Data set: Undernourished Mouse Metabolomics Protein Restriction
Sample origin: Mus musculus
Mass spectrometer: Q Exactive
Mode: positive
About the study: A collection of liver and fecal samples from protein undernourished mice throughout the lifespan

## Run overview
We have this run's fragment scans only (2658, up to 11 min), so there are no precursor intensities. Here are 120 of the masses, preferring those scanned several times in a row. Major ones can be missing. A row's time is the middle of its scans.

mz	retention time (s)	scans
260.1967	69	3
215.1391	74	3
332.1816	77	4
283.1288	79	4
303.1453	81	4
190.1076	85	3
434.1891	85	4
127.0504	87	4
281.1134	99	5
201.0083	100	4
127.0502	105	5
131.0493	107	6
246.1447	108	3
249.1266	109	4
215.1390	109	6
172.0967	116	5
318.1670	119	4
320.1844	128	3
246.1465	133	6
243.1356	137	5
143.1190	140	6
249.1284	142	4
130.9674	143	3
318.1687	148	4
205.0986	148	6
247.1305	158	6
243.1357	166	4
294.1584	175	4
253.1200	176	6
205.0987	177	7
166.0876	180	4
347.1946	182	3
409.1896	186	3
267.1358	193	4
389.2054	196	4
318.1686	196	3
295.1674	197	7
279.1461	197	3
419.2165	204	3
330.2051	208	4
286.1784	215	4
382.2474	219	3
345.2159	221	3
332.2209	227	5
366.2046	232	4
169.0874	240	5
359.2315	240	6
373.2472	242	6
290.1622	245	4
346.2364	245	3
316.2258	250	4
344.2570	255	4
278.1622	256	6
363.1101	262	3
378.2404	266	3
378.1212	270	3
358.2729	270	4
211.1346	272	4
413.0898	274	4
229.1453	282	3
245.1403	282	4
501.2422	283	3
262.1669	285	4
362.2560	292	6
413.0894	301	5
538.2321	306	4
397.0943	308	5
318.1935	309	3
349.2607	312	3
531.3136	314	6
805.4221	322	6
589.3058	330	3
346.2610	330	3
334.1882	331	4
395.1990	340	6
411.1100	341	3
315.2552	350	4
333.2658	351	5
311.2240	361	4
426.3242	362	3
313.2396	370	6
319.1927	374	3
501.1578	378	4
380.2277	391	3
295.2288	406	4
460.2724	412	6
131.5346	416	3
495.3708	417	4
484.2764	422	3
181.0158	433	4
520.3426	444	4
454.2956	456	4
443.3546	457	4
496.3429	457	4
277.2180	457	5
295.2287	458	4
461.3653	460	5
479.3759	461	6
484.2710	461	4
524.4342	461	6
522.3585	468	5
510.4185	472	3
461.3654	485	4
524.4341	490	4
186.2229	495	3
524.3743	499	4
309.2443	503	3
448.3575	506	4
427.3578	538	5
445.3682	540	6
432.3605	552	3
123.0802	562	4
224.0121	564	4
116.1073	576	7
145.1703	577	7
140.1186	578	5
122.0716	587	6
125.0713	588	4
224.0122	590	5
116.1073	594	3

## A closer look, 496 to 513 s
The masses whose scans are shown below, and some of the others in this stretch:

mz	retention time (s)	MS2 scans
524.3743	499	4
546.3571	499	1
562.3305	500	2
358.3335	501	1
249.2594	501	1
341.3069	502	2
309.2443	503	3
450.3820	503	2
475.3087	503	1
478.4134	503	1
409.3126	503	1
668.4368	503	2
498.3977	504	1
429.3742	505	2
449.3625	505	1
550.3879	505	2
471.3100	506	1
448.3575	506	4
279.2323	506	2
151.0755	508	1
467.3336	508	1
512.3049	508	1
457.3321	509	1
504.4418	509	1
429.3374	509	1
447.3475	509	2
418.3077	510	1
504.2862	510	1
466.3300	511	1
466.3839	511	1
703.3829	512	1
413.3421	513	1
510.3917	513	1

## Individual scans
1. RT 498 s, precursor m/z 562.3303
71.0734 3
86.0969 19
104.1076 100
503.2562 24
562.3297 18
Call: Tentatively the lipid LPC 18:0 (C26H54NO7P, [M+K]+).
Fragment ions: 86.0969 = C5H12N+ | 104.1076 = C5H14NO+ | 503.2562 = C23H45KO7P+ (C3H9N lost) | 562.3297 = C26H54KNO7P+ (precursor)

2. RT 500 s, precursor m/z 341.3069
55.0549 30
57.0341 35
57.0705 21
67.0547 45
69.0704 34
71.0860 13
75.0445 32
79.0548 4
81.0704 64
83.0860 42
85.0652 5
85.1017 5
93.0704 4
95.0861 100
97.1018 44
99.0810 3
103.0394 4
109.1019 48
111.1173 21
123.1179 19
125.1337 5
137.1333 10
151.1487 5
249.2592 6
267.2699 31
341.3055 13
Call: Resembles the [M+H-H2O]+ spectrum of MG 18:1 (m/z 339.2894); the precursor differs by +H2. 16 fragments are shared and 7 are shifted. That gives C21H41O3+. Likely change: two more hydrogens (a reduced form). Treat the relationship as a lead only.
Fragment ions: 55.0549 = C4H7+ | 57.0341 = C3H5O+ | 57.0705 = C4H9+ | 67.0547 = C5H7+ | 69.0704 = C5H9+ | 71.0860 = C5H11+ | 79.0548 = C6H7+ | 81.0704 = C6H9+ | 83.0860 = C6H11+ | 85.0652 = C5H9O+ | 85.1017 = C6H13+ | 93.0704 = C7H9+ | 95.0861 = C7H11+ | 97.1018 = C7H13+ | 99.0810 = C6H11O+ | 109.1019 = C8H13+ | 111.1173 = C8H15+ | 123.1179 = C9H15+ | 125.1337 = C9H17+ | 137.1333 = C10H17+ | 151.1487 = C11H19+ (C10H22O3 lost) | 249.2592 = C18H33+ (C3H8O3 lost) | 267.2699 = C18H35O+ (C3H6O2 lost) | 341.3055 = C21H41O3+ (precursor)

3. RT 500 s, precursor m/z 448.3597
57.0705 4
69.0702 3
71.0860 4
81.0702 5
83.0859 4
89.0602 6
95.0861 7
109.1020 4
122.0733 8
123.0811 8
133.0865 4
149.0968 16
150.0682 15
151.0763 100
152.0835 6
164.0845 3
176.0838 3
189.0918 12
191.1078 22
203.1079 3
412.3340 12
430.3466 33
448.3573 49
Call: By mass alone: 95.0861 C7H11+, 89.0602 C4H9O2+, 81.0702 C6H9+. Tentative formulas, best first: C24H51NO4P+, score 0.14.

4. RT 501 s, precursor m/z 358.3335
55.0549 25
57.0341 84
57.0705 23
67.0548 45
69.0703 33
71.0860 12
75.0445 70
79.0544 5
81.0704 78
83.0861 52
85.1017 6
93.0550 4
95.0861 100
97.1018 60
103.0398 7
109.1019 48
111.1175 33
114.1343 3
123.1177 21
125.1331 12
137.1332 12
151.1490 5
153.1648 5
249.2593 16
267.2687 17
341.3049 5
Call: The ion is C21H44NO3+.
Fragment ions: 55.0549 = C4H7+ | 57.0341 = C3H5O+ | 57.0705 = C4H9+ | 67.0548 = C5H7+ | 69.0703 = C5H9+ | 71.0860 = C5H11+ | 75.0445 = C3H7O2+ | 79.0544 = C6H7+ | 81.0704 = C6H9+ | 83.0861 = C6H11+ | 85.1017 = C6H13+ | 93.0550 = C3H9O3+ | 95.0861 = C7H11+ | 97.1018 = C7H13+ | 103.0398 = C4H7O3+ | 109.1019 = C8H13+ | 111.1175 = C8H15+ | 123.1177 = C9H15+ | 125.1331 = C9H17+ | 137.1332 = C10H17+ | 151.1490 = C11H19+ | 153.1648 = C11H21+ | 249.2593 = C18H33+ | 267.2687 = C18H35O+ (C3H9NO2 lost)

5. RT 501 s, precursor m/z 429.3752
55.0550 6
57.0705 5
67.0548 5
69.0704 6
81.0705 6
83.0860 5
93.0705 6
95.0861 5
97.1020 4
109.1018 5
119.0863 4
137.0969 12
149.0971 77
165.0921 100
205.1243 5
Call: Likely formula C29H48O2 ([M+H]+, ion C29H49O2+).
Fragment ions: 55.0550 = C4H7+ | 57.0705 = C4H9+ | 67.0548 = C5H7+ | 69.0704 = C5H9+ | 81.0705 = C6H9+ | 83.0860 = C6H11+ | 93.0705 = C7H9+ | 95.0861 = C7H11+ | 109.1018 = C8H13+ | 137.0969 = C9H13O+ | 149.0971 = C10H13O+ | 165.0921 = C10H13O2+ | 205.1243 = C13H17O2+
Structure candidates for C29H48O2 [M+H]+, most likely first: Cc1c(C)c2c(c(C)c1O)CCC(C)(C=CCC(C)CCCC(C)CCCC(C)C)O2: 0.29 | CCCCCCCCCCCCCC=CCC1(C)CCc2c(C)c(O)c(C)c(C)c2O1: 0.03 | C=C(C)C(CCC(C)CCCC(C)C)CCC1(C)CCc2c(C)c(O)c(C)c(C)c2O1: 0.03 | something else: 0.65

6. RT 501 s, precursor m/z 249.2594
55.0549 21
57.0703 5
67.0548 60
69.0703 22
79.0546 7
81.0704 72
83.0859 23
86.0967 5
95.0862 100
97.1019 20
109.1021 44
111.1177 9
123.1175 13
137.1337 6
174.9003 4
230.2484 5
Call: The ion is C18H33+.
Fragment ions: 55.0549 = C4H7+ (C14H26 lost) | 57.0703 = C4H9+ (C14H24 lost) | 67.0548 = C5H7+ (C13H26 lost) | 69.0703 = C5H9+ (C13H24 lost) | 79.0546 = C6H7+ (C12H26 lost) | 81.0704 = C6H9+ (C12H24 lost) | 83.0859 = C6H11+ (C12H22 lost) | 95.0862 = C7H11+ (C11H22 lost) | 97.1019 = C7H13+ (C11H20 lost) | 109.1021 = C8H13+ (C10H20 lost) | 111.1177 = C8H15+ (C10H18 lost) | 123.1175 = C9H15+ (C9H18 lost) | 137.1337 = C10H17+ (C8H16 lost)

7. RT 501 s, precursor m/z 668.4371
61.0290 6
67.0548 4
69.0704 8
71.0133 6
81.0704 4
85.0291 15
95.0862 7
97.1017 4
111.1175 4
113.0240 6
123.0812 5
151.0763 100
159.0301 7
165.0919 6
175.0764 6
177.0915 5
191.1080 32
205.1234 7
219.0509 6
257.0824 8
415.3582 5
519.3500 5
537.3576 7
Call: Tentative composition C36H62NO10+. This scan alone may not settle the call.
Fragment ions: 61.0290 = C2H5O2+ | 69.0704 = C5H9+ | 71.0133 = C3H3O2+ | 85.0291 = C4H5O2+ | 95.0862 = C7H11+ | 97.1017 = C7H13+ | 113.0240 = C5H5O3+ | 123.0812 = C8H11O+ | 151.0763 = C9H11O2+ | 159.0301 = C6H7O5+ | 165.0919 = C10H13O2+ | 175.0764 = C11H11O2+ | 177.0915 = C11H13O2+ | 191.1080 = C12H15O2+ | 205.1234 = C13H17O2+ | 219.0509 = C8H11O7+ | 257.0824 = C15H13O4+ | 415.3582 = C28H47O2+ | 519.3500 = C34H47O4+ | 537.3576 = C34H49O5+

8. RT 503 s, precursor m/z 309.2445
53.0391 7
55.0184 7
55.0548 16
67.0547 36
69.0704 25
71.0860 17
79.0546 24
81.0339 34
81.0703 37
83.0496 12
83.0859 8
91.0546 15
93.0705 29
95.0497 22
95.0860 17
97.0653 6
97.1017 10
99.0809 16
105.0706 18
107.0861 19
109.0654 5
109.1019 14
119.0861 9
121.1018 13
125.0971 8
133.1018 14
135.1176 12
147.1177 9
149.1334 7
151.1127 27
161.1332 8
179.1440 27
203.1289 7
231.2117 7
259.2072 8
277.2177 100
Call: Tentatively the lipid FA 18:3;O methyl ester (C19H32O3, [M+H]+).
Fragment ions: 53.0391 = C4H5+ | 55.0184 = C3H3O+ | 55.0548 = C4H7+ | 67.0547 = C5H7+ | 69.0704 = C5H9+ | 71.0860 = C5H11+ | 79.0546 = C6H7+ | 81.0339 = C5H5O+ | 81.0703 = C6H9+ | 83.0496 = C5H7O+ | 83.0859 = C6H11+ | 91.0546 = C7H7+ | 93.0705 = C7H9+ | 95.0497 = C6H7O+ | 95.0860 = C7H11+ | 97.0653 = C6H9O+ | 97.1017 = C7H13+ | 99.0809 = C6H11O+ | 105.0706 = C8H9+ | 107.0861 = C8H11+ | 109.0654 = C7H9O+ | 109.1019 = C8H13+ | 119.0861 = C9H11+ (C10H22O3 lost) | 121.1018 = C9H13+ (C10H20O3 lost) | 125.0971 = C8H13O+ (C11H20O2 lost) | 133.1018 = C10H13+ (C9H20O3 lost) | 135.1176 = C10H15+ (C9H18O3 lost) | 147.1177 = C11H15+ (C8H18O3 lost) | 149.1334 = C11H17+ (C8H16O3 lost) | 151.1127 = C10H15O+ (C9H18O2 lost) | 161.1332 = C12H17+ (C7H16O3 lost) | 179.1440 = C12H19O+ (C7H14O2 lost) | 231.2117 = C17H27+ (C2H6O3 lost) | 259.2072 = C18H27O+ | 277.2177 = C18H29O2+ (CH4O lost)

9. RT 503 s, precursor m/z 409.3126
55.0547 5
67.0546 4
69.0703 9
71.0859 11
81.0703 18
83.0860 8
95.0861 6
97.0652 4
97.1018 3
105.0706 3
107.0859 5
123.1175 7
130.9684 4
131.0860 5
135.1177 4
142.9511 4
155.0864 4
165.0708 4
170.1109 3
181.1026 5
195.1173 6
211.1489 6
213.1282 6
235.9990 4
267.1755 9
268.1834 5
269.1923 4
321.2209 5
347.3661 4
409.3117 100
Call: Tentative composition C28H41O2+.
Fragment ions: 55.0547 = C4H7+ | 67.0546 = C5H7+ | 69.0703 = C5H9+ | 71.0859 = C5H11+ | 81.0703 = C6H9+ | 83.0860 = C6H11+ | 95.0861 = C7H11+ | 97.0652 = C6H9O+ | 97.1018 = C7H13+ | 105.0706 = C8H9+ | 107.0859 = C8H11+ | 123.1175 = C9H15+ | 131.0860 = C10H11+ | 135.1177 = C10H15+ | 155.0864 = C12H11+ | 165.0708 = C13H9+ | 170.1109 = C13H14+• | 181.1026 = C14H13+ | 195.1173 = C15H15+ | 211.1489 = C16H19+ (C12H22O2 lost) | 213.1282 = C15H17O+ (C13H24O lost) | 267.1755 = C19H23O+ (C9H18O lost) | 268.1834 = C19H24O+• | 269.1923 = C19H25O+ (C9H16O lost) | 409.3117 = C28H41O2+ (precursor)

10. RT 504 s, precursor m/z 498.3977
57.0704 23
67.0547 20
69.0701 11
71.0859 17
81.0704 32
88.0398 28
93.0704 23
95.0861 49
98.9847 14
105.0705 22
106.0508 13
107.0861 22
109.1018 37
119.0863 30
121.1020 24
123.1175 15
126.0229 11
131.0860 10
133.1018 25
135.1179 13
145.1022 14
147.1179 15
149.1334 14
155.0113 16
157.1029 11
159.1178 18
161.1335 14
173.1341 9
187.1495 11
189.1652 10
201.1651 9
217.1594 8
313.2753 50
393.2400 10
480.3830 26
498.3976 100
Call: Formula only (level 4): ion C32H52NO3+; adduct uncertain.
Fragment ions: 57.0704 = C4H9+ | 67.0547 = C5H7+ | 69.0701 = C5H9+ | 71.0859 = C5H11+ | 81.0704 = C6H9+ | 88.0398 = C3H6NO2+ | 93.0704 = C7H9+ | 95.0861 = C7H11+ | 105.0705 = C8H9+ | 106.0508 = C3H8NO3+ | 107.0861 = C8H11+ | 109.1018 = C8H13+ | 119.0863 = C9H11+ | 121.1020 = C9H13+ | 123.1175 = C9H15+ | 131.0860 = C10H11+ | 133.1018 = C10H13+ | 135.1179 = C10H15+ | 145.1022 = C11H13+ | 147.1179 = C11H15+ | 149.1334 = C11H17+ | 157.1029 = C12H13+ | 159.1178 = C12H15+ | 161.1335 = C12H17+ | 173.1341 = C13H17+ | 187.1495 = C14H19+ | 189.1652 = C14H21+ | 201.1651 = C15H21+ | 217.1594 = C15H21O+ | 313.2753 = C19H37O3+ (C13H15N lost) | 498.3976 = C32H52NO3+ (precursor)

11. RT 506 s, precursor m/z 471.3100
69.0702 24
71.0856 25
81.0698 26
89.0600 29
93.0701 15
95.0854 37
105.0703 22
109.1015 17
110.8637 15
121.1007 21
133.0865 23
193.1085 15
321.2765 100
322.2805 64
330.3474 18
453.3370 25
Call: By mass alone: 109.1015 C8H13+, 105.0703 C8H9+, 95.0854 C7H11+, 93.0701 C7H9+, 89.0600 C4H9O2+, 81.0698 C6H9+, 71.0856 C5H11+, 69.0702 C5H9+. Often a marker: 89.0600 (polyethylene glycol unit); isomers are possible.

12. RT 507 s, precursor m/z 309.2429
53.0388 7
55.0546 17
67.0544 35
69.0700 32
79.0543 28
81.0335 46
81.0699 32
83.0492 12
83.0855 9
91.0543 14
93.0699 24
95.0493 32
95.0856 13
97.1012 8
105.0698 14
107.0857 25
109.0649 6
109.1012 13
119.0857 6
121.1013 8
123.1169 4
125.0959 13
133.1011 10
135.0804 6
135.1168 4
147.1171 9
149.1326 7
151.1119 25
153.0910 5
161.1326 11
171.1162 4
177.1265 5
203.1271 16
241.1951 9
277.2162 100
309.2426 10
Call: Tentatively the lipid FA 18:3;O methyl ester (C19H32O3, [M+H]+).
Fragment ions: 53.0388 = C4H5+ | 55.0546 = C4H7+ | 67.0544 = C5H7+ | 69.0700 = C5H9+ | 79.0543 = C6H7+ | 81.0335 = C5H5O+ | 81.0699 = C6H9+ | 83.0492 = C5H7O+ | 83.0855 = C6H11+ | 91.0543 = C7H7+ | 93.0699 = C7H9+ | 95.0493 = C6H7O+ | 95.0856 = C7H11+ | 97.1012 = C7H13+ | 105.0698 = C8H9+ | 107.0857 = C8H11+ | 109.0649 = C7H9O+ | 109.1012 = C8H13+ | 119.0857 = C9H11+ (C10H22O3 lost) | 121.1013 = C9H13+ (C10H20O3 lost) | 123.1169 = C9H15+ (C10H18O3 lost) | 125.0959 = C8H13O+ (C11H20O2 lost) | 133.1011 = C10H13+ (C9H20O3 lost) | 135.0804 = C9H11O+ (C10H22O2 lost) | 135.1168 = C10H15+ (C9H18O3 lost) | 147.1171 = C11H15+ (C8H18O3 lost) | 149.1326 = C11H17+ (C8H16O3 lost) | 151.1119 = C10H15O+ (C9H18O2 lost) | 153.0910 = C9H13O2+ (C10H20O lost) | 161.1326 = C12H17+ (C7H16O3 lost) | 241.1951 = C18H25+ | 277.2162 = C18H29O2+ (CH4O lost) | 309.2426 = C19H33O3+ (precursor)

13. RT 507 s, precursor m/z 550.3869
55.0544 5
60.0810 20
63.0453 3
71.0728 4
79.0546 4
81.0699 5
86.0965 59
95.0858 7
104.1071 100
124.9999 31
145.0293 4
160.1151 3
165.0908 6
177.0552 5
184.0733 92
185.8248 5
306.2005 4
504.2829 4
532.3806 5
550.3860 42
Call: The ion is C28H57NO7P+.
Fragment ions: 55.0544 = C4H7+ | 60.0810 = C3H10N+ | 81.0699 = C6H9+ | 86.0965 = C5H12N+ | 95.0858 = C7H11+ | 104.1071 = C5H14NO+ | 124.9999 = C2H6O4P+ | 177.0552 = C10H9O3+ | 184.0733 = C5H15NO4P+ | 532.3806 = C28H55NO6P+ (H2O lost) | 550.3860 = C28H57NO7P+ (precursor)

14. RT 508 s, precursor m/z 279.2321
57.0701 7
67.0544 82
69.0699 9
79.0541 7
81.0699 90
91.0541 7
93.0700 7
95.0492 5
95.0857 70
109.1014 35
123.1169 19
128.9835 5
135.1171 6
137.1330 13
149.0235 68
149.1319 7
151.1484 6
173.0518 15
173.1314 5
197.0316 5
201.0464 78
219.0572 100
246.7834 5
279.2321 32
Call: The ion is C18H31O2+.
Fragment ions: 57.0701 = C4H9+ | 67.0544 = C5H7+ | 69.0699 = C5H9+ | 79.0541 = C6H7+ | 81.0699 = C6H9+ (C12H22O2 lost) | 91.0541 = C7H7+ (C11H24O2 lost) | 93.0700 = C7H9+ (C11H22O2 lost) | 95.0492 = C6H7O+ (C12H24O lost) | 95.0857 = C7H11+ (C11H20O2 lost) | 109.1014 = C8H13+ (C10H18O2 lost) | 123.1169 = C9H15+ (C9H16O2 lost) | 135.1171 = C10H15+ (C8H16O2 lost) | 137.1330 = C10H17+ (C8H14O2 lost) | 151.1484 = C11H19+ (C7H12O2 lost) | 279.2321 = C18H31O2+ (precursor)

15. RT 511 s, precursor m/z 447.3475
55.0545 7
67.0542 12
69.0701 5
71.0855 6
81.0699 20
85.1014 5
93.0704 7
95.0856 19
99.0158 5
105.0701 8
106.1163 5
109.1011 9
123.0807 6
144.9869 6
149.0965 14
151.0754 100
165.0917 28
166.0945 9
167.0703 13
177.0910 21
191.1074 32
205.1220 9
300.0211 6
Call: [M+H]+ of C28H46O4; a weak lead is 13'-Carboxy-gamma-tocopherol, Cc1c(O)cc2c(c1C)OC(C)(CCCC(C)CCCC(C)CCCC(C)C(=O)O)CC2 or something close to it.
Fragment ions: 55.0545 = C4H7+ | 67.0542 = C5H7+ | 69.0701 = C5H9+ | 71.0855 = C5H11+ | 81.0699 = C6H9+ | 85.1014 = C6H13+ | 93.0704 = C7H9+ | 95.0856 = C7H11+ | 105.0701 = C8H9+ | 109.1011 = C8H13+ | 123.0807 = C8H11O+ | 149.0965 = C10H13O+ | 151.0754 = C9H11O2+ | 165.0917 = C10H13O2+ | 167.0703 = C9H11O3+ | 177.0910 = C11H13O2+ | 191.1074 = C12H15O2+

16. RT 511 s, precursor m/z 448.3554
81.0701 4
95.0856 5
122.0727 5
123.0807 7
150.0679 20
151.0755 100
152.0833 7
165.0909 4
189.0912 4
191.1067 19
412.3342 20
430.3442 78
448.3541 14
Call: Tentative composition C28H47O4+. The selected precursor is its M+1 isotope peak.

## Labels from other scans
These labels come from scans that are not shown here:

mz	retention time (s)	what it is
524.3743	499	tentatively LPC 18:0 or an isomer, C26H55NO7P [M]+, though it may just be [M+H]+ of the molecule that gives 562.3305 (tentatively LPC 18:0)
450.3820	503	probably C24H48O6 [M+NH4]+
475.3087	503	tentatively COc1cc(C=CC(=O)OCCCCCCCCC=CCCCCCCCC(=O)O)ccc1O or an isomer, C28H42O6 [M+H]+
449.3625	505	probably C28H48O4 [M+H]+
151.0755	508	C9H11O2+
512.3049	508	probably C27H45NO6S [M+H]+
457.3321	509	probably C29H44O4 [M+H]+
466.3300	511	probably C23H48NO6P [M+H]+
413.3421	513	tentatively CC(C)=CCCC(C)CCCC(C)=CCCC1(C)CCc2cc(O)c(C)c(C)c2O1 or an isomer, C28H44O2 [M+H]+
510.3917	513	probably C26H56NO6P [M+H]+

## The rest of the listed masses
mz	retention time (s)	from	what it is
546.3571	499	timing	probably [M+Na]+ of the molecule that gives 562.3305 (tentatively LPC 18:0)
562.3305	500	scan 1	tentatively LPC 18:0, C26H54NO7P [M+K]+
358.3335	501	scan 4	C21H44NO3+
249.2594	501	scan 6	C18H33+
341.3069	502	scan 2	C21H41O3+
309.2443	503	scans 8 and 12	tentatively FA 18:3;O methyl ester, C19H32O3 [M+H]+
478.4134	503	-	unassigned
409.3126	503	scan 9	tentatively C28H41O2+
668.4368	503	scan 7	tentatively C36H62NO10+
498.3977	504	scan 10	C32H52NO3+
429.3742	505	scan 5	probably C29H48O2 [M+H]+
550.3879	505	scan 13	C28H57NO7P+
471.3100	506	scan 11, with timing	probably [M+K]+ of the molecule that gives 450.3820 (C24H48O6)
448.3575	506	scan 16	perhaps an isotope peak of C28H47O4+
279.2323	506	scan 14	C18H31O2+
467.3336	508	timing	probably [M+K]+ of the molecule that gives 429.3742 (C29H48O2)
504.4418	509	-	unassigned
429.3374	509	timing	probably [M+H-H2O]+ of the molecule that gives 447.3475 (tentatively 13'-Carboxy-gamma-tocopherol or an isomer)
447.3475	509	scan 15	tentatively 13'-Carboxy-gamma-tocopherol or an isomer, C28H46O4 [M+H]+
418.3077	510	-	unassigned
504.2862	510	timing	probably [M+K]+ of the molecule that gives 466.3300 (C23H48NO6P)
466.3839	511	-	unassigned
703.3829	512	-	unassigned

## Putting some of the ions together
- At 500 s, 2 masses probably come from one molecule, tentatively LPC 18:0 (C26H54NO7P): 562.3305 [M+K]+ and 546.3571 [M+Na]+.
- At 503 s, 2 masses probably come from one molecule, C24H48O6: 450.3820 [M+NH4]+ and 471.3100 [M+K]+.
- At 505 s, 2 masses probably come from one molecule, C29H48O2: 429.3742 [M+H]+ and 467.3336 [M+K]+.
- At 509 s, 2 masses probably come from one molecule, tentatively 13'-Carboxy-gamma-tocopherol or an isomer (C28H46O4): 447.3475 [M+H]+ and 429.3374 [M+H-H2O]+.
- At 511 s, 2 masses probably come from one molecule, C23H48NO6P: 466.3300 [M+H]+ and 504.2862 [M+K]+.